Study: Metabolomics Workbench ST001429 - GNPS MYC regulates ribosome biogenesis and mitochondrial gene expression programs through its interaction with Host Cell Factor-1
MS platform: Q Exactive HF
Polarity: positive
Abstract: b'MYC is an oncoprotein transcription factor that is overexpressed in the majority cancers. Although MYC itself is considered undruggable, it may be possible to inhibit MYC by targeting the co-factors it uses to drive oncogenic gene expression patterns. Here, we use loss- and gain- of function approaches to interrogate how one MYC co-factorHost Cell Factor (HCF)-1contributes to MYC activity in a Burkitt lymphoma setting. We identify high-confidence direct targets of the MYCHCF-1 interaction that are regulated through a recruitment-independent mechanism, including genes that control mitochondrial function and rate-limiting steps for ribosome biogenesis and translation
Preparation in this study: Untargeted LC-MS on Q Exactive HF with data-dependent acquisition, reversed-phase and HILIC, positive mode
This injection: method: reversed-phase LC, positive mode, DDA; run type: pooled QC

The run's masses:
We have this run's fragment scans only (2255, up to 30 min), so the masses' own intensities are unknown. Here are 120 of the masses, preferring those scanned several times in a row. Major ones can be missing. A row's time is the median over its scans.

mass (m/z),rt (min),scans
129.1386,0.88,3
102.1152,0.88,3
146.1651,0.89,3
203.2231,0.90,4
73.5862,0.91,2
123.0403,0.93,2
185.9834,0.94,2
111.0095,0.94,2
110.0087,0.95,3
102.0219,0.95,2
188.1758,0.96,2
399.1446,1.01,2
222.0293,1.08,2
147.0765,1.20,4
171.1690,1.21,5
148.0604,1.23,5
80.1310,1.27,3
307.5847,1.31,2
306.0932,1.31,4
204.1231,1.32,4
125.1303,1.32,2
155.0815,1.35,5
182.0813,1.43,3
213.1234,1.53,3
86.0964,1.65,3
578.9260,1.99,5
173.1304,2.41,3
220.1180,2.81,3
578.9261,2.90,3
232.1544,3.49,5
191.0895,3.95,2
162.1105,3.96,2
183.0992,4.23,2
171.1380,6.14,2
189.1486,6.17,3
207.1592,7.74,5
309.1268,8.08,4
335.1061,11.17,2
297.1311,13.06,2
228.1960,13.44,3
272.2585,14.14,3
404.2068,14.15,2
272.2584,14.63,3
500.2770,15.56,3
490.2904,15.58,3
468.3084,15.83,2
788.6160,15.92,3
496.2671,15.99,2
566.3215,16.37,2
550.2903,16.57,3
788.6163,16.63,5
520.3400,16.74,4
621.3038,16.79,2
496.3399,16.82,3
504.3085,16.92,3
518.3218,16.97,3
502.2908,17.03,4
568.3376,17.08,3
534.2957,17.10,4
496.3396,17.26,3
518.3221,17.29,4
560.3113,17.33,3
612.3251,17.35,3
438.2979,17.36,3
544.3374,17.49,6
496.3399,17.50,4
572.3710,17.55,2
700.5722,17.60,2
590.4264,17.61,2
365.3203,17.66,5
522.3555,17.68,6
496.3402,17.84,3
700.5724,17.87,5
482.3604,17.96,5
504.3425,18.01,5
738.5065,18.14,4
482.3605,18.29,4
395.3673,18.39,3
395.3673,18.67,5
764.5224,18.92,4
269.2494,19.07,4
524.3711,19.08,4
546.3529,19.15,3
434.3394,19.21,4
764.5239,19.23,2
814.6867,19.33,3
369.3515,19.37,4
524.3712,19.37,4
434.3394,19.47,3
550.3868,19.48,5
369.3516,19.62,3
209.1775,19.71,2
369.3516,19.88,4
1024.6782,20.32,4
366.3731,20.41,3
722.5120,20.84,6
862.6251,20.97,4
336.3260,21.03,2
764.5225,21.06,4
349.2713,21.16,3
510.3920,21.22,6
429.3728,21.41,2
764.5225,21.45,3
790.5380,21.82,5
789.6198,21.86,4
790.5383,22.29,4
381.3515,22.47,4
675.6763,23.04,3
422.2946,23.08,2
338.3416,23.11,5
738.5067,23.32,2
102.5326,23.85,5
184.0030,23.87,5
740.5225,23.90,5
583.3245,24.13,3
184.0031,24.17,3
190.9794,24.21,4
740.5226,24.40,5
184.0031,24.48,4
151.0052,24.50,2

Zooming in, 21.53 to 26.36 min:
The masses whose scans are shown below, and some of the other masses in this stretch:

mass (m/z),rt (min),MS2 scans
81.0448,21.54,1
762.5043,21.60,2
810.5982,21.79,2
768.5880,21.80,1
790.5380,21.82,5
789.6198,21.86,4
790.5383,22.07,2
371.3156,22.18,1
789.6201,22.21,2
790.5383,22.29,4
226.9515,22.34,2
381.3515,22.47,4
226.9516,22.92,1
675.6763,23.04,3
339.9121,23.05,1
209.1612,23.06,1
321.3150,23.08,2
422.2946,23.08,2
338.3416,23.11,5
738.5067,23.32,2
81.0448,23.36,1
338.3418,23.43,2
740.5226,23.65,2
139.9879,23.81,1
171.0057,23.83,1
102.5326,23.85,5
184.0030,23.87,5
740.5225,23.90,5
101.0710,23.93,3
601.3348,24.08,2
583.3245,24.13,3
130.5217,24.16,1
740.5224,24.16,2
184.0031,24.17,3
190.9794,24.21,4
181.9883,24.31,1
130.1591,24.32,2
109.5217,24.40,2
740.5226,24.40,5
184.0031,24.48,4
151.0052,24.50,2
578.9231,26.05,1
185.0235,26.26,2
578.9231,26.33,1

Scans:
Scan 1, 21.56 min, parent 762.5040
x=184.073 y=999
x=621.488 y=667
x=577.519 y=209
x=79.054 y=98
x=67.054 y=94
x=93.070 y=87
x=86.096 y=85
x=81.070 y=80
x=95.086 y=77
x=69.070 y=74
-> Tentative composition C43H73NO8P+. This scan alone may not settle the call. Estimated probability 0.73.
Annotated peaks:
621.488 = C41H65O4+
577.519 = C37H69O4+
184.073 = C5H15NO4P+
95.086 = C7H11+
93.070 = C7H9+
86.096 = C5H12N+
81.070 = C6H9+
79.054 = C6H7+
69.070 = C5H9+
67.054 = C5H7+

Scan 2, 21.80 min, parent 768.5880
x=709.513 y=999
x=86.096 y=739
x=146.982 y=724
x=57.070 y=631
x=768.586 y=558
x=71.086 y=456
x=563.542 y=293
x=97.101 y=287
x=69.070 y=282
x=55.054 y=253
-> Tentative composition C42H84NNaO7P+. Estimated probability 0.85. Likely class: Glycerophospholipids.
Annotated peaks:
768.586 = precursor
709.513 = C39H75NaO7P+ (C3H9N lost)
563.542 = C40H69N+•
146.982 = C2H5NaO4P+
97.101 = C7H13+
86.096 = C5H12N+
71.086 = C5H11+
69.070 = C5H9+
57.070 = C4H9+
55.054 = C4H7+

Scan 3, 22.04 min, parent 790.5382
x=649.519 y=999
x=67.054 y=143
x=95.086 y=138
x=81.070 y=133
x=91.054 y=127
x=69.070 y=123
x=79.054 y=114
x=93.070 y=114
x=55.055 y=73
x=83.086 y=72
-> Ion formula C45H77NO8P+; adduct and structure open. Estimated probability 1.00. Likely class: Glycerophospholipids.
Annotated peaks:
649.519 = C43H69O4+
95.086 = C7H11+
93.070 = C7H9+
91.054 = C7H7+
83.086 = C6H11+
81.070 = C6H9+
79.054 = C6H7+
69.070 = C5H9+
67.054 = C5H7+
55.055 = C4H7+

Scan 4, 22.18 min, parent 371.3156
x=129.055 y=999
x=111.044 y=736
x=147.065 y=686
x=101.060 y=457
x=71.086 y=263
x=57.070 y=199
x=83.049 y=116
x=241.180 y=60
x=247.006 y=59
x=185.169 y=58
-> Di(2-ethylhexyl) adipate, C22H42O4, [M+H]+, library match (level 2). SMILES CCCCC(CC)COC(=O)CCCCC(=O)OCC(CC)CCCC. Class: Fatty Acyls.
Annotated peaks:
241.180 = C14H25O3+ (piece *C(=O)CCCCC(=O)OCC(CC)CCCC)
147.065 = C6H11O4+
129.055 = C6H9O3+
111.044 = C6H7O2+
101.060 = C5H9O2+
83.049 = C5H7O+
71.086 = C5H11+
57.070 = C4H9+ (piece *CCCC)

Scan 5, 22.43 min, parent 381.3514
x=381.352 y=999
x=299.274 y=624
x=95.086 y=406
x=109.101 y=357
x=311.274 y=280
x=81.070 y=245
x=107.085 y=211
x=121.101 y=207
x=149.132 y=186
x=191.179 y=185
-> Ion formula C28H45+; adduct and structure open. Estimated probability 0.98. Likely class: Steroids and steroid derivatives.
Annotated peaks:
381.352 = precursor
311.274 = C23H35+ (C5H10 lost)
299.274 = C22H35+ (C6H10 lost)
191.179 = C14H23+
149.132 = C11H17+
121.101 = C9H13+
109.101 = C8H13+
107.085 = C8H11+
95.086 = C7H11+
81.070 = C6H9+

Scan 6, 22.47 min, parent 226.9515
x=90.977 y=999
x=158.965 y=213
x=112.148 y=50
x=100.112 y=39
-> Likely salt cluster ion. Estimated probability 0.65.

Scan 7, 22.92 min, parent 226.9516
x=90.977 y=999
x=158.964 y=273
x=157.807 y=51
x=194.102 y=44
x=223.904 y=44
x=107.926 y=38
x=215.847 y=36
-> Likely salt cluster ion. Estimated probability 0.65.

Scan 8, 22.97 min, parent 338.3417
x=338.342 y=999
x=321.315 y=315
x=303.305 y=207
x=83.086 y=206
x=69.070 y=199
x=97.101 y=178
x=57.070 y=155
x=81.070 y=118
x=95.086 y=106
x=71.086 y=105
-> Lipid FA 22:1 amide (C22H43NO, [M+H]+), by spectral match.
Annotated peaks:
338.342 = precursor
321.315 = C22H41O+ (NH3 lost)
303.305 = C22H39+ (H2O + NH3 lost)
97.101 = C7H13+
95.086 = C7H11+
83.086 = C6H11+
81.070 = C6H9+
71.086 = C5H11+
69.070 = C5H9+
57.070 = C4H9+

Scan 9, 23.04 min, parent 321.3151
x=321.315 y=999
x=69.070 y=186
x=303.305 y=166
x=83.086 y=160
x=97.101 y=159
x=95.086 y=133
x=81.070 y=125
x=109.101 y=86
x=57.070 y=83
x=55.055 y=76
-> Elutes with scan 8, and the two masses fit one molecule, C22H43NO, as [M+H]+ there and [M+H-NH3]+ here. So this ion is probably C22H41O+.
Annotated peaks:
321.315 = precursor
303.305 = C22H39+ (H2O lost)
109.101 = C8H13+
97.101 = C7H13+
95.086 = C7H11+
83.086 = C6H11+
81.070 = C6H9+
69.070 = C5H9+
57.070 = C4H9+
55.055 = C4H7+

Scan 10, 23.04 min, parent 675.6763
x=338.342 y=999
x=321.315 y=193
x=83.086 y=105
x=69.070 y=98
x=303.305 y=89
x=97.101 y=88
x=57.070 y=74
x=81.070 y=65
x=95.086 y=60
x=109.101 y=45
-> Appears at about the same time as scan 8, and together they fit one molecule, C22H43NO, as [M+H]+ there and [2M+H]+ here. That would make the ion C44H87N2O2+.
Annotated peaks:
338.342 = C22H44NO+
321.315 = C22H41O+
303.305 = C22H39+
109.101 = C8H13+
97.101 = C7H13+
95.086 = C7H11+
83.086 = C6H11+
81.070 = C6H9+
69.070 = C5H9+
57.070 = C4H9+

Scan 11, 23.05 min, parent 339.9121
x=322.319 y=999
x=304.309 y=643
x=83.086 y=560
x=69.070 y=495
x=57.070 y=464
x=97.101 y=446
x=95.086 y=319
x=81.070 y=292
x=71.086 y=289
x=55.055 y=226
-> By mass alone: 97.101 C7H13+, 95.086 C7H11+, 83.086 C6H11+, 81.070 C6H9+, 71.086 C5H11+, 69.070 C5H9+, 57.070 C4H9+, 55.055 C4H7+.

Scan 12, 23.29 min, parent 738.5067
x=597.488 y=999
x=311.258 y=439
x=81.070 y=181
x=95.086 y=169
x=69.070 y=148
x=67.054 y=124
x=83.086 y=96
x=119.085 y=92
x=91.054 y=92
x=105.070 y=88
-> Lipid: PE 36:5 (C41H72NO8P, [M+H]+).
Annotated peaks:
597.488 = C39H65O4+
311.258 = C19H35O3+
119.085 = C9H11+
105.070 = C8H9+
95.086 = C7H11+
91.054 = C7H7+
83.086 = C6H11+
81.070 = C6H9+
69.070 = C5H9+
67.054 = C5H7+

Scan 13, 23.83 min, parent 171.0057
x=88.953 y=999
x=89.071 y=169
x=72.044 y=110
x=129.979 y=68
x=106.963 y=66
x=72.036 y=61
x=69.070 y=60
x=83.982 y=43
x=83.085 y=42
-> Unassigned.

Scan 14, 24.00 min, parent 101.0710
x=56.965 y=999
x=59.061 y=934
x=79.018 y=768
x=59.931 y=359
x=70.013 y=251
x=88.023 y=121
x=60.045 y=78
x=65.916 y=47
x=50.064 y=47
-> Tentative composition C4H9N2O+. This spectrum alone may not be enough to confirm it. Some main peaks are unassigned, so the spectrum may be mixed.

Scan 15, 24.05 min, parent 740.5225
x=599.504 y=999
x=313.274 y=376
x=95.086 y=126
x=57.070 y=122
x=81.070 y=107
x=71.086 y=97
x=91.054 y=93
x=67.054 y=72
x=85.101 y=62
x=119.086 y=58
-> Level 3: PE 36:4 | C41H74NO8P | [M+H]+.
Annotated peaks:
599.504 = C39H67O4+
313.274 = C19H37O3+
119.086 = C9H11+
95.086 = C7H11+
91.054 = C7H7+
85.101 = C6H13+
81.070 = C6H9+
71.086 = C5H11+
67.054 = C5H7+
57.070 = C4H9+

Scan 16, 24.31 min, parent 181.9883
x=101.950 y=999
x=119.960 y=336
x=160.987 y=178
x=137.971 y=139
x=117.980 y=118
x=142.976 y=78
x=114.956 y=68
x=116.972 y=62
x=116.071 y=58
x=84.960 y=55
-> Likely inorganic or metal-containing ion. Estimated probability 0.65.

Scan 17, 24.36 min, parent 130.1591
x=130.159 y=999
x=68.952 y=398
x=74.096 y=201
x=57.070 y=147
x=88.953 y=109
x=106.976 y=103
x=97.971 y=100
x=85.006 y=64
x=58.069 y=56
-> Ion formula C8H20N+; adduct and structure open.

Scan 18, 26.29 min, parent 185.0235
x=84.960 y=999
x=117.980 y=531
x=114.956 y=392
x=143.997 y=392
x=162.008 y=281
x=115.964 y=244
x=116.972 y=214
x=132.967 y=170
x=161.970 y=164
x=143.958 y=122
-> Likely inorganic or metal-containing ion. Estimated probability 0.80.

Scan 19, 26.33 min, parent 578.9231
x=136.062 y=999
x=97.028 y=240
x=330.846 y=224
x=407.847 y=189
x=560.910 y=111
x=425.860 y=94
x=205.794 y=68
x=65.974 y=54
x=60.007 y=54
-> Best formula C16H7BrF2N8O7 as [M+K]+; not identified further.
Annotated peaks:
97.028 = C5H5O2+
65.974 = CHKN+
60.007 = CH2NO2+

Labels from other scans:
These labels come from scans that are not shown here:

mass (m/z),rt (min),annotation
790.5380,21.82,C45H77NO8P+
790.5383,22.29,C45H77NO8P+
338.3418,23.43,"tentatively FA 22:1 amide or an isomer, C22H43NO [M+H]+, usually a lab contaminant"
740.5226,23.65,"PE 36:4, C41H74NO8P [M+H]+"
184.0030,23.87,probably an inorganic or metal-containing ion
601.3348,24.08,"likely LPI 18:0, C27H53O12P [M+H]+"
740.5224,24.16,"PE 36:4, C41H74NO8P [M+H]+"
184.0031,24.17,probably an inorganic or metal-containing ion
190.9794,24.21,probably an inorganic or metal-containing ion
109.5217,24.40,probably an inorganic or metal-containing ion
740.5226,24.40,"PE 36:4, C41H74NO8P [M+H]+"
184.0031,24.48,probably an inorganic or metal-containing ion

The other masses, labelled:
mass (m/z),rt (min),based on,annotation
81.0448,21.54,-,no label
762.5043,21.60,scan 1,tentatively C43H73NO8P+
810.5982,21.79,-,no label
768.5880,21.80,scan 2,tentatively C42H84NNaO7P+
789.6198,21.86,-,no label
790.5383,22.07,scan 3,C45H77NO8P+
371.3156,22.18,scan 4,"putatively Di(2-ethylhexyl) adipate, C22H42O4 [M+H]+, usually a lab contaminant"
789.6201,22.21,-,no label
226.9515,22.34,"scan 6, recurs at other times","probably a salt cluster ion (perhaps background, or a peak's tail)"
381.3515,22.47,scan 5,C28H45+
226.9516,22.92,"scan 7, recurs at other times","probably a salt cluster ion (perhaps background, or a peak's tail)"
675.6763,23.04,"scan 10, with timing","probably [2M+H]+ of the molecule that gives 338.3416 (putatively FA 22:1 amide), usually a lab contaminant"
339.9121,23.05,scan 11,no label
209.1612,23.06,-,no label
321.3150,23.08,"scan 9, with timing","probably [M+H-NH3]+ of the molecule that gives 338.3416 (putatively FA 22:1 amide), usually a lab contaminant"
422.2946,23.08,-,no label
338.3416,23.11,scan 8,"putatively FA 22:1 amide, C22H43NO [M+H]+, usually a lab contaminant"
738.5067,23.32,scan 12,"PE 36:5, C41H72NO8P [M+H]+"
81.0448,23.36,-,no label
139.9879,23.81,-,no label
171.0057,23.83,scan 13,no label
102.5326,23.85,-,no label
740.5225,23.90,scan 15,"PE 36:4, C41H74NO8P [M+H]+"
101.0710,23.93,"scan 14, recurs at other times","tentatively C4H9N2O+ (the spectrum may be mixed) (perhaps background, or a peak's tail)"
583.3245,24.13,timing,probably [M+H-H2O]+ of the molecule that gives 601.3348 (likely LPI 18:0)
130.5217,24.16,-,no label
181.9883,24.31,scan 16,probably an inorganic or metal-containing ion
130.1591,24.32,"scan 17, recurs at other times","probably C8H20N+ (perhaps background, or a peak's tail)"
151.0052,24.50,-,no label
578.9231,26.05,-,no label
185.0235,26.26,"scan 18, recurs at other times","probably an inorganic or metal-containing ion (perhaps background, or a peak's tail)"
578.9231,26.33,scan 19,probably C16H7BrF2N8O7 [M+K]+

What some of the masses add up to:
- At 23.11 min, 3 masses probably come from one molecule, putatively FA 22:1 amide (C22H43NO), usually a lab contaminant: 338.3416 [M+H]+, 675.6763 [2M+H]+ and 321.3150 [M+H-NH3]+.
- At 24.08 min, 2 masses probably come from one molecule, likely LPI 18:0 (C27H53O12P): 601.3348 [M+H]+ and 583.3245 [M+H-H2O]+.